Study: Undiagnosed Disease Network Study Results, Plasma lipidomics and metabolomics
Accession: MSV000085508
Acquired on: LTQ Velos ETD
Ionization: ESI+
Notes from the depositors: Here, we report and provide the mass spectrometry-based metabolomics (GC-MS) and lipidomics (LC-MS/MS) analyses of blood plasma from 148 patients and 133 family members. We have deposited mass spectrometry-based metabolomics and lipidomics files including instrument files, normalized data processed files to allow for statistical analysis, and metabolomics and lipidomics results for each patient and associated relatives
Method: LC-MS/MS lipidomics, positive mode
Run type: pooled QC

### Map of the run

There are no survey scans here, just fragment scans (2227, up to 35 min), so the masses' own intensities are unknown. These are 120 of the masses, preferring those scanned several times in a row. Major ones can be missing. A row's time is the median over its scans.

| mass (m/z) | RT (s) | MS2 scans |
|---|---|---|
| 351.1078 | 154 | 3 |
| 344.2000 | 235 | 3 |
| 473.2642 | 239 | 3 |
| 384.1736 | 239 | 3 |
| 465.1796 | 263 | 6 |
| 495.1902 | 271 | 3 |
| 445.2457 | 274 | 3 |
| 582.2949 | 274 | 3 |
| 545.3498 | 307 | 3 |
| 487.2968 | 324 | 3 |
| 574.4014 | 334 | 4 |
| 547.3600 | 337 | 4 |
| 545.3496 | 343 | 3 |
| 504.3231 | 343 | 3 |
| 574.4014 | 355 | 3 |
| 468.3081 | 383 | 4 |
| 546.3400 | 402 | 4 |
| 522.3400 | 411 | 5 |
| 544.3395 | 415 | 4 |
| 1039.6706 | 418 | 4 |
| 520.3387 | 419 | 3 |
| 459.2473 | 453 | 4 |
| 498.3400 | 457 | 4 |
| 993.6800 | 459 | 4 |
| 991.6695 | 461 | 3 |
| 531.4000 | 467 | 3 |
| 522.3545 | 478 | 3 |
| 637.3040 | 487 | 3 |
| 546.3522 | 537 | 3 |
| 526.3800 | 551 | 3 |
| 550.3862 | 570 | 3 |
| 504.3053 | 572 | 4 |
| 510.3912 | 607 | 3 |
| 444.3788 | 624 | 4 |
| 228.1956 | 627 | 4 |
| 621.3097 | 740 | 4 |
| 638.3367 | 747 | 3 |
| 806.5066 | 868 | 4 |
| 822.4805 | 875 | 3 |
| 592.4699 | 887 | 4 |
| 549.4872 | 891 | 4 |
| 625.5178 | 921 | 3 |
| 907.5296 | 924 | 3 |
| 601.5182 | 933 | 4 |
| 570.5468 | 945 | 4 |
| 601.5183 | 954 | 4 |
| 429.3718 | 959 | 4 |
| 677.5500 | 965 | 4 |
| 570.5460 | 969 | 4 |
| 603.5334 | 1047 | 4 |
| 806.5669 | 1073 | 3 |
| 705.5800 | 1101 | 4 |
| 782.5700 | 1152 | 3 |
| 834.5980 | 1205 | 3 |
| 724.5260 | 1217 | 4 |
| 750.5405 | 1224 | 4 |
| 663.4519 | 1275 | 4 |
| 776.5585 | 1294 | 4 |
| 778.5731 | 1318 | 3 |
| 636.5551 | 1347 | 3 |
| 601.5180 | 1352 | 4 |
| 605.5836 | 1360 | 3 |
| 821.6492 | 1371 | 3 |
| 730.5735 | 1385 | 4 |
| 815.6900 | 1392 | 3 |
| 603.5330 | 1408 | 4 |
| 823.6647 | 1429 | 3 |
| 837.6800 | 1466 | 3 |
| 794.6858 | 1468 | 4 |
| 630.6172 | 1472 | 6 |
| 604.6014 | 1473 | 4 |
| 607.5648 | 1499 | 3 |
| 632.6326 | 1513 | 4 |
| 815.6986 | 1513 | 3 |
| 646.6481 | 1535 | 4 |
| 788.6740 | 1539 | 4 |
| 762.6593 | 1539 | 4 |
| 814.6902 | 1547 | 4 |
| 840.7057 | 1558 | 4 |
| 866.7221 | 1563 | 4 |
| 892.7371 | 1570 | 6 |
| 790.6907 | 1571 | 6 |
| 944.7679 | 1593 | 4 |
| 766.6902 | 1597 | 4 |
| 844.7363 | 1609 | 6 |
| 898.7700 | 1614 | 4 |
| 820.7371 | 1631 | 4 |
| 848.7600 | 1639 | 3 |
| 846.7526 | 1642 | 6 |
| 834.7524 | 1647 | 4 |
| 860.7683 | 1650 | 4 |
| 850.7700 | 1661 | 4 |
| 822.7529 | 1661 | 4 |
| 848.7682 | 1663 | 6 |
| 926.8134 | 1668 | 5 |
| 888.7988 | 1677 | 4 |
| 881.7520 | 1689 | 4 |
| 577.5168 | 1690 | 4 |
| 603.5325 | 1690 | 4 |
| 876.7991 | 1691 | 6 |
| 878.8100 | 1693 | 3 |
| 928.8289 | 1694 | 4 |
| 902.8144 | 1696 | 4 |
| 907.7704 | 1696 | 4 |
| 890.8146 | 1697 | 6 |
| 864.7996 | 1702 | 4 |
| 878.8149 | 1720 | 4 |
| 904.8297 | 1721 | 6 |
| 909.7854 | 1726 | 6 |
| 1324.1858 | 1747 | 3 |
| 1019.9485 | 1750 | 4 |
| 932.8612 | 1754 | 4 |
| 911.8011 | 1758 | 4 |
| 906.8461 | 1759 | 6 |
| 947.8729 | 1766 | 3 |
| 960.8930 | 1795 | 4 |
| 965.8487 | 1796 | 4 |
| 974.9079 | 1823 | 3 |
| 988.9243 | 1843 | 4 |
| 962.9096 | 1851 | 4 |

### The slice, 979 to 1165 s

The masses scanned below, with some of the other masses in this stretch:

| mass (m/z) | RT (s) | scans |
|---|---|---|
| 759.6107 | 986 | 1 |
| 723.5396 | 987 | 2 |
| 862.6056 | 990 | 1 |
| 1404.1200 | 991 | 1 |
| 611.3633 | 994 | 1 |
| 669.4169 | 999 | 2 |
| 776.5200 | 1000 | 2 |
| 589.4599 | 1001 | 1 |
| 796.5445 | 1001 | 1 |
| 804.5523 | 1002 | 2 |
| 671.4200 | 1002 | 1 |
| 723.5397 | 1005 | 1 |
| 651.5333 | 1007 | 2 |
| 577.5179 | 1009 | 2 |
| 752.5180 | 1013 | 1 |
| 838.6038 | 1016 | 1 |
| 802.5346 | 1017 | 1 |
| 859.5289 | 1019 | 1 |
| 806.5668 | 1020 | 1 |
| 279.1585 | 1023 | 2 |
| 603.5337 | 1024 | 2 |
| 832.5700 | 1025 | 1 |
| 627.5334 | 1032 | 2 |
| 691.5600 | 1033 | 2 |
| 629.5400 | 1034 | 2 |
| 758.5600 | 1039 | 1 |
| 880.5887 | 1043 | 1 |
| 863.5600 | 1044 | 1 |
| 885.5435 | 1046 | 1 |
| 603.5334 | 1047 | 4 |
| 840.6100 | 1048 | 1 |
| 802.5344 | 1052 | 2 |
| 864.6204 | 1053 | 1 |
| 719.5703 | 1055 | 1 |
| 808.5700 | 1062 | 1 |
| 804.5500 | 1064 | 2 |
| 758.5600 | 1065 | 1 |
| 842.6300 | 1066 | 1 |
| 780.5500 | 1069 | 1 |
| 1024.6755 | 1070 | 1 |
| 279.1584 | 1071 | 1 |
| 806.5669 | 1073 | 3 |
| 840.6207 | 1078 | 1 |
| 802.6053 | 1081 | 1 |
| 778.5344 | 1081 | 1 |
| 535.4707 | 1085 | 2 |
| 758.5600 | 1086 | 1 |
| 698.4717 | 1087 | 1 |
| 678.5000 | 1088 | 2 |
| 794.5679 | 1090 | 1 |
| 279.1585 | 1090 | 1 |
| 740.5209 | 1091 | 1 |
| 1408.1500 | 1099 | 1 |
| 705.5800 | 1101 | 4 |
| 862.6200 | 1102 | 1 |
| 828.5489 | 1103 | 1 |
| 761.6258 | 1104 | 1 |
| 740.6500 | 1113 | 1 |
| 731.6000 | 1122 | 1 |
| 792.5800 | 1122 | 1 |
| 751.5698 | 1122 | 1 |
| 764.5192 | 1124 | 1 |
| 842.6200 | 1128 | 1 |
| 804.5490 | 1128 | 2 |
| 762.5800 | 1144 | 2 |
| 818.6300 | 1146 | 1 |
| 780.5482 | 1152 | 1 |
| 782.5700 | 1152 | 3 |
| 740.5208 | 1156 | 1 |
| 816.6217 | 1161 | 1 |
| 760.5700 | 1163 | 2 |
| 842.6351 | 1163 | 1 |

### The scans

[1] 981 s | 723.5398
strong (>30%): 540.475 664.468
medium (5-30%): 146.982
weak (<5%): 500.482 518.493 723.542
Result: A weak lead: SM 34:2;O2, C39H77N2O6P, [M+Na]+.
Peaks:
  146.982 = C2H5NaO4P+
  664.468 = C36H68NNaO6P+ (C3H9N lost)
  723.542 = precursor

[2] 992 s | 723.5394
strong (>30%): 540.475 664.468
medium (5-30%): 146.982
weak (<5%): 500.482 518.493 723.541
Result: A weak lead: SM 34:2;O2, C39H77N2O6P, [M+Na]+.
Peaks:
  146.982 = C2H5NaO4P+
  540.475 = C34H63NNaO2+
  664.468 = C36H68NNaO6P+ (C3H9N lost)
  723.541 = precursor

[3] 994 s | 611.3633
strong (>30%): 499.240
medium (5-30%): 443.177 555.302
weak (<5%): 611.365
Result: Ion formula probably C40H52O3P+. Class: Benzene and substituted derivatives.
Peaks:
  443.177 = C28H28O3P+
  499.240 = C32H36O3P+
  555.302 = C36H44O3P+ (C4H8 lost)
  611.365 = precursor
Structure candidates for C40H51O3P [M+H]+, most likely first:
  CC(C)(C)c1ccc(OP(Oc2ccc(-c3ccccc3)cc2)Oc2ccc(C(C)(C)C)cc2C(C)(C)C)c(C(C)(C)C)c1 (in silico) (10%)
  other (90%)

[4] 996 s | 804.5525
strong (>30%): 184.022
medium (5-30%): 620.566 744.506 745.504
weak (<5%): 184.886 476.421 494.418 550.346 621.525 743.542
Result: Composition C46H79NO8P+; not identified further. This scan alone may not settle the call.

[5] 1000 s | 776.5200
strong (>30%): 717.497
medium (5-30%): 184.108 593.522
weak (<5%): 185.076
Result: Ion formula probably C44H75NO8P+. This scan alone may not settle the call. Some main peaks are unassigned, so the spectrum may be mixed.

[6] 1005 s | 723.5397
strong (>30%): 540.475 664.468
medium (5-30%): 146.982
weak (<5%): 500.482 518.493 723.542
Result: A weak lead: SM 34:2;O2, C39H77N2O6P, [M+Na]+.
Peaks:
  146.982 = C2H5NaO4P+
  664.468 = C36H68NNaO6P+ (C3H9N lost)
  723.542 = precursor

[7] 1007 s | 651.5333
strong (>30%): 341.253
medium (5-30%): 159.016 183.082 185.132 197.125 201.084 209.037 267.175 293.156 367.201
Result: Composition C43H71O4+; not identified further. This scan alone may not settle the call. Some main peaks are unassigned, so the spectrum may be mixed.

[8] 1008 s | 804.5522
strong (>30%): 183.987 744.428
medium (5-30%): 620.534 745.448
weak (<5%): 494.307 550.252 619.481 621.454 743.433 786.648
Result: Composition C46H79NO8P+; not identified further. This scan alone may not settle the call.

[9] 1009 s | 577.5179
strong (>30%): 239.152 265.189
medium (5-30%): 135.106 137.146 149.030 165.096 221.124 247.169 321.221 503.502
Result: Ion formula probably C37H69O4+. This scan alone may not settle the call. Some main peaks are unassigned, so the spectrum may be mixed.

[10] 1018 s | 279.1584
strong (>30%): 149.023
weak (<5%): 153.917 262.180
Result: C16H23O4+; most likely C16H22O4 as [M+H]+. No structure assigned. Class: Benzene and substituted derivatives.
Peaks:
  149.023 = C8H5O3+
Structure candidates for C16H22O4 [M+H]+, most likely first:
  Dibutyl phthalate, CCCCOC(=O)c1ccccc1C(=O)OCCCC (27%)
  Diisobutyl phthalate, CC(C)COC(=O)c1ccccc1C(=O)OCC(C)C (8%)
  Octyl hydrogen phthalate, CCCCCCCCOC(=O)c1ccccc1C(=O)O (7%)
  other (58%)

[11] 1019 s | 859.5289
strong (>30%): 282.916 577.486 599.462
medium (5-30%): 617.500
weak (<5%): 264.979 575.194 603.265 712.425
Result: Ion formula probably C45H80O13P+. This scan alone may not settle the call. Some main peaks are unassigned, so the spectrum may be mixed.

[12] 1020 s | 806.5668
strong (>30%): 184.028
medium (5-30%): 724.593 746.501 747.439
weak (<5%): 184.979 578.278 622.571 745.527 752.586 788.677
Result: Ion formula probably C46H81NO8P+. This ion alone may not settle the call.
Peaks:
  184.028 = C8H9O3P+•

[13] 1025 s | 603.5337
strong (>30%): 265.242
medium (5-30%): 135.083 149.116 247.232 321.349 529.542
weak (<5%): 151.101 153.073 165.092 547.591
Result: Ion formula probably C39H71O4+. This scan alone may not settle the call. Some main peaks are unassigned, so the spectrum may be mixed.

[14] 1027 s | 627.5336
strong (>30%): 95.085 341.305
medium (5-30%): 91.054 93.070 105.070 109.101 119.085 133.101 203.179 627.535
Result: Ion formula probably C41H71O4+.
Peaks:
  91.054 = C7H7+
  93.070 = C7H9+
  95.085 = C7H11+
  105.070 = C8H9+
  109.101 = C8H13+
  119.085 = C9H11+
  133.101 = C10H13+
  203.179 = C15H23+
  341.305 = C21H41O3+
  627.535 = precursor

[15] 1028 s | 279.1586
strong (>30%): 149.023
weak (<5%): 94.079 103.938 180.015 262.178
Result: C16H23O4+; most likely C16H22O4 as [M+H]+. No structure assigned.
Peaks:
  149.023 = C8H5O3+
Structure candidates for C16H22O4 [M+H]+, most likely first:
  Dibutyl phthalate, CCCCOC(=O)c1ccccc1C(=O)OCCCC (27%)
  Diisobutyl phthalate, CC(C)COC(=O)c1ccccc1C(=O)OCC(C)C (8%)
  Octyl hydrogen phthalate, CCCCCCCCOC(=O)c1ccccc1C(=O)O (7%)
  other (58%)

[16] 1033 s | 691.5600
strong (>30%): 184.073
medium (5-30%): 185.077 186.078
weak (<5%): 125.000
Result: Likely inorganic or metal-containing ion. This scan alone may not settle the call.

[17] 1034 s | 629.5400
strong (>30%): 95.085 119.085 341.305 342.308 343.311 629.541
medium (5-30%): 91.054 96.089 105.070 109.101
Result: Ion formula probably C41H71O4+. Class: Glycerolipids. What was isolated is the M+2 isotope of that ion.

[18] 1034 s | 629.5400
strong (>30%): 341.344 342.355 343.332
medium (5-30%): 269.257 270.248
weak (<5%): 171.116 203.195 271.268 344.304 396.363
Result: Ion formula probably C41H71O4+. What was isolated is the M+2 isotope of that ion.

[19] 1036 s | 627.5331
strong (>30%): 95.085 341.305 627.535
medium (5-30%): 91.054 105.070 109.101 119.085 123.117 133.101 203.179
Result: Ion formula probably C41H71O4+.
Peaks:
  91.054 = C7H7+
  95.085 = C7H11+
  105.070 = C8H9+
  109.101 = C8H13+
  119.085 = C9H11+
  123.117 = C9H15+
  133.101 = C10H13+
  203.179 = C15H23+
  341.305 = C21H41O3+
  627.535 = precursor

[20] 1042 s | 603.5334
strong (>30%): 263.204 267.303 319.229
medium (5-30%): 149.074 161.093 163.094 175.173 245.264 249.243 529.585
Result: Ion formula probably C39H71O4+.

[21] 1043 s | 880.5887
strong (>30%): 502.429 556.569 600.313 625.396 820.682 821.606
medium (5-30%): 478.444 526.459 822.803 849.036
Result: Ion formula probably C45H87NO13P+. This scan alone may not settle the call.

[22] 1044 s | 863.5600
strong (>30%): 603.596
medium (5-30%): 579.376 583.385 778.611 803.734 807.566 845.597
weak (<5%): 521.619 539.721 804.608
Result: Ion formula probably C45H84O13P+. This scan alone may not settle the call.

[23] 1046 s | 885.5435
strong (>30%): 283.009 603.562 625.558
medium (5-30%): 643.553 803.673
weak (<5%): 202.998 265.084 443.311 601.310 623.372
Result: Ion formula probably C45H83NaO13P+. This scan alone may not settle the call.
Peaks:
  283.009 = C11H7O9+

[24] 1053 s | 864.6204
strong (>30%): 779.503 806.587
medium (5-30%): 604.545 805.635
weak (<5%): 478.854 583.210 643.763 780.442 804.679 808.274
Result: Ion formula probably C46H90NO11S+. This scan alone may not settle the call.

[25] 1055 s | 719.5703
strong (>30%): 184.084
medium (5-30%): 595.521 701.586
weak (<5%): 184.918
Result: A weak lead: SM 34:1;O3, C39H79N2O7P, [M+H]+. This scan alone may not settle the call.
Peaks:
  184.084 = C8H12N2O3+•
  595.521 = C37H72O3P+

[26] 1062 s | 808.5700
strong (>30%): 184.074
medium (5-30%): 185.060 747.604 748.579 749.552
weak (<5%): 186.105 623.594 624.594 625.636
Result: Ion formula probably C42H83NO11P+.

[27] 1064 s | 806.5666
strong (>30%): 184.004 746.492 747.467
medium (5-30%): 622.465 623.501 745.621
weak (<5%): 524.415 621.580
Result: Ion formula probably C46H81NO8P+. This scan alone may not settle the call.

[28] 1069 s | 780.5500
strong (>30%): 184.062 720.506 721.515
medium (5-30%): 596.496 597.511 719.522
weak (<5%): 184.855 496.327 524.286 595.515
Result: Ion formula probably C44H79NO8P+. Class: Glycerophospholipids. This scan alone may not settle the call.
Peaks:
  720.506 = C42H73O7P+•
  721.515 = C42H74O7P+ (C2H5NO lost)

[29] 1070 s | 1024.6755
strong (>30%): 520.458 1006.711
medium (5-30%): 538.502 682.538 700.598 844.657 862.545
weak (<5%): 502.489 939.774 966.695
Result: Ion formula probably C52H98NO18+. This scan alone may not settle the call. Some main peaks are unassigned, so the spectrum may be mixed.

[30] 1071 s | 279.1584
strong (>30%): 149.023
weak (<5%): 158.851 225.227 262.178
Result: C16H23O4+; most likely C16H22O4 as [M+H]+. No structure assigned.
Peaks:
  149.023 = C8H5O3+
Structure candidates for C16H22O4 [M+H]+, most likely first:
  Dibutyl phthalate, CCCCOC(=O)c1ccccc1C(=O)OCCCC (27%)
  Diisobutyl phthalate, CC(C)COC(=O)c1ccccc1C(=O)OCC(C)C (8%)
  Octyl hydrogen phthalate, CCCCCCCCOC(=O)c1ccccc1C(=O)O (7%)
  other (58%)

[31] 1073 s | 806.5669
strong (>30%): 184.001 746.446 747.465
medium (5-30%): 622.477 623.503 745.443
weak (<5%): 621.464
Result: Ion formula probably C46H81NO8P+. This scan alone may not settle the call. Some main peaks are unassigned, so the spectrum may be mixed.

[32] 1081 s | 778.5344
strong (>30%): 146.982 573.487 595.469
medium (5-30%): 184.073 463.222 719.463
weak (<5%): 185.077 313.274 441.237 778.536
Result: Ion formula probably C42H78NNaO8P+. Class: Glycerophospholipids.
Peaks:
  146.982 = C2H5NaO4P+
  313.274 = C19H37O3+
  463.222 = C23H37NaO6P+
  573.487 = C37H65O4+
  719.463 = C39H69NaO8P+ (C3H9N lost)
  778.536 = precursor

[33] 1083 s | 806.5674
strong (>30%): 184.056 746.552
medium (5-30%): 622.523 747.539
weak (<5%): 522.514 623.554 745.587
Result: Ion formula probably C46H81NO8P+. This scan alone may not settle the call.

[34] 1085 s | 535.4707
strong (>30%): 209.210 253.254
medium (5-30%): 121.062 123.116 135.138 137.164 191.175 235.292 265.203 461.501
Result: Composition C34H63O4+; not identified further. This scan alone may not settle the call.

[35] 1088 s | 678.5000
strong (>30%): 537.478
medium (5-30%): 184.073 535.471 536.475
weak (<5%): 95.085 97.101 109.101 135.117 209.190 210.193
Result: Ion formula probably C44H69ClNO2+. This scan alone may not settle the call.

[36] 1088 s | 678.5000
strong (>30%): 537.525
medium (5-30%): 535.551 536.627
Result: Ion formula probably C44H69ClNO2+. This scan alone may not settle the call.
Peaks:
  537.525 = C38H67N+•

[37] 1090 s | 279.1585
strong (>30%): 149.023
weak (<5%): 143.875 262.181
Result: C16H23O4+; most likely C16H22O4 as [M+H]+. No structure assigned.
Peaks:
  149.023 = C8H5O3+
Structure candidates for C16H22O4 [M+H]+, most likely first:
  Dibutyl phthalate, CCCCOC(=O)c1ccccc1C(=O)OCCCC (27%)
  Diisobutyl phthalate, CC(C)COC(=O)c1ccccc1C(=O)OCC(C)C (6%)
  Octyl hydrogen phthalate, CCCCCCCCOC(=O)c1ccccc1C(=O)O (5%)
  other (62%)

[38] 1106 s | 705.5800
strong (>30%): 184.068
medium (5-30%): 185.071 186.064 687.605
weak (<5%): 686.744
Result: Ion formula probably C40H82O7P+. This scan alone may not settle the call. Some main peaks are unassigned, so the spectrum may be mixed.

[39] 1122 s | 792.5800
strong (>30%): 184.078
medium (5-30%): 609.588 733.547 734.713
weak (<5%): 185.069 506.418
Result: Ion formula probably C46H81NO7P+. What was isolated is the M+2 isotope of that ion.

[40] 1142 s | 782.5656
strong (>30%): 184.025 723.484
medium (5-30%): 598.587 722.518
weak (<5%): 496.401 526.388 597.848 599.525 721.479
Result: C44H81NO8P+; most likely C44H80NO8P as [M+H]+. No structure assigned. Class: Glycerophospholipids. This scan alone may not settle the call.
Peaks:
  184.025 = C7H6NO5+

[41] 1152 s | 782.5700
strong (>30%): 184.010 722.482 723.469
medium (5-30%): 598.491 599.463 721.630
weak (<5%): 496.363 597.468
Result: Ion formula probably C44H81NO8P+. This scan alone may not settle the call.

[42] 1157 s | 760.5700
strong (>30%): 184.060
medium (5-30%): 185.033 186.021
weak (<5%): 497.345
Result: Ion formula probably C45H78NO8+.
Peaks:
  184.060 = C8H10NO4+
  185.033 = C7H7NO5+•

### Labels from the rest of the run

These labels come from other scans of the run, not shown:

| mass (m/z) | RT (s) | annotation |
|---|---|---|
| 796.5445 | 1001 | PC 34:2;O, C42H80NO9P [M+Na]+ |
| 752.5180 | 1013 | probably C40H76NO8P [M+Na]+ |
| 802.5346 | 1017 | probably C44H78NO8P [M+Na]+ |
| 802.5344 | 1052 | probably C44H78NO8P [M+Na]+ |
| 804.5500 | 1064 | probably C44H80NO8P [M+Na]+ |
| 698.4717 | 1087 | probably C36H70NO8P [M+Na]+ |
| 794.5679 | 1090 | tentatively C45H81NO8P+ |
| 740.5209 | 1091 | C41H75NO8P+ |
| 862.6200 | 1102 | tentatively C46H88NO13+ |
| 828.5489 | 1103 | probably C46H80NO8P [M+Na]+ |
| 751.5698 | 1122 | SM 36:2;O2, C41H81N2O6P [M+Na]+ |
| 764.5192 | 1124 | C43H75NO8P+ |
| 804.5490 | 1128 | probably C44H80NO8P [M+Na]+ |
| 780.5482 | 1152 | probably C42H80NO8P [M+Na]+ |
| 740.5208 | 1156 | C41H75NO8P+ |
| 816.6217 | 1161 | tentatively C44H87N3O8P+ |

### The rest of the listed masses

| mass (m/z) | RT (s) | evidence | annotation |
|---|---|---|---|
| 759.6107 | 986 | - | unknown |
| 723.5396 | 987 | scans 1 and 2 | tentatively SM 34:2;O2, C39H77N2O6P [M+Na]+ |
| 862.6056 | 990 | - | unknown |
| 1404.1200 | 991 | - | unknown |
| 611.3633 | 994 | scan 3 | tentatively C40H52O3P+ |
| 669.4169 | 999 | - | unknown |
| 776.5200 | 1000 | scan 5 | tentatively C44H75NO8P+ (the spectrum may be mixed) |
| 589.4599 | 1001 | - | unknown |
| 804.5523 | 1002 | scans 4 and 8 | probably C46H79NO8P+ |
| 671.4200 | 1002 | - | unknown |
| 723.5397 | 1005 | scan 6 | tentatively SM 34:2;O2, C39H77N2O6P [M+Na]+ |
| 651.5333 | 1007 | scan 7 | probably C43H71O4+ (the spectrum may be mixed) |
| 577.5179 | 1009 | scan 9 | tentatively C37H69O4+ (the spectrum may be mixed) |
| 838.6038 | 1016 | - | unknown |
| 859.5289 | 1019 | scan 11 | tentatively C45H80O13P+ (the spectrum may be mixed) |
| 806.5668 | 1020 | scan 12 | tentatively C46H81NO8P+ |
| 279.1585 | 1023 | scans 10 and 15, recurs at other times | probably C16H22O4 [M+H]+ (perhaps background, or a peak's tail) |
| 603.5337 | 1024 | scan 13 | tentatively C39H71O4+ (the spectrum may be mixed) |
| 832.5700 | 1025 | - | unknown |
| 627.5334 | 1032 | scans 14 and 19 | tentatively C41H71O4+ |
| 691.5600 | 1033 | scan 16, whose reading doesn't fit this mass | unknown |
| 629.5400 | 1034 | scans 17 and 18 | perhaps an isotope peak of C41H71O4+ |
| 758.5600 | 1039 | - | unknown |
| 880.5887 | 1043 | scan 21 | tentatively C45H87NO13P+ |
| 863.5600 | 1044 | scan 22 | tentatively C45H84O13P+ |
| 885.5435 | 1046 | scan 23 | tentatively C45H83NaO13P+ |
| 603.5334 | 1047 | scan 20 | tentatively C39H71O4+ |
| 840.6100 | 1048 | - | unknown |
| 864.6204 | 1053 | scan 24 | tentatively C46H90NO11S+ |
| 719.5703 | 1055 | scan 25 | tentatively SM 34:1;O3, C39H79N2O7P [M+H]+ |
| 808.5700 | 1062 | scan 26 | tentatively C42H83NO11P+ |
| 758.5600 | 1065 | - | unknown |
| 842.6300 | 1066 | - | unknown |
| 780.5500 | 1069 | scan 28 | tentatively C44H79NO8P+ |
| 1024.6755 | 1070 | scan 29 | tentatively C52H98NO18+ (the spectrum may be mixed) |
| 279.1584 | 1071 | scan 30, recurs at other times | probably C16H22O4 [M+H]+ (perhaps background, or a peak's tail) |
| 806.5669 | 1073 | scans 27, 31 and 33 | tentatively C46H81NO8P+ |
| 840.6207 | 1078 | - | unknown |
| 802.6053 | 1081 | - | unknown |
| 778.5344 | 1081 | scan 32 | tentatively C42H78NNaO8P+ |
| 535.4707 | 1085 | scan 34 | probably C34H63O4+ |
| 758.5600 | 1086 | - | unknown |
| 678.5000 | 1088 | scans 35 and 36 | tentatively C44H69ClNO2+ |
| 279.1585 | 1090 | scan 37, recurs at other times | probably C16H22O4 [M+H]+ (perhaps background, or a peak's tail) |
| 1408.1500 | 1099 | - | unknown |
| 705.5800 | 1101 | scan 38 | tentatively C40H82O7P+ (the spectrum may be mixed) |
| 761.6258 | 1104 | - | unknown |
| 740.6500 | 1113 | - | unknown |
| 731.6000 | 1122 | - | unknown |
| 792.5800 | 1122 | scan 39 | perhaps an isotope peak of C46H81NO7P+ |
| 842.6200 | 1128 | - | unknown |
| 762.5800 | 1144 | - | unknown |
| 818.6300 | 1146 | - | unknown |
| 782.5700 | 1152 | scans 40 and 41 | probably C44H80NO8P [M+H]+ |
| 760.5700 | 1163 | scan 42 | tentatively C45H78NO8+ |
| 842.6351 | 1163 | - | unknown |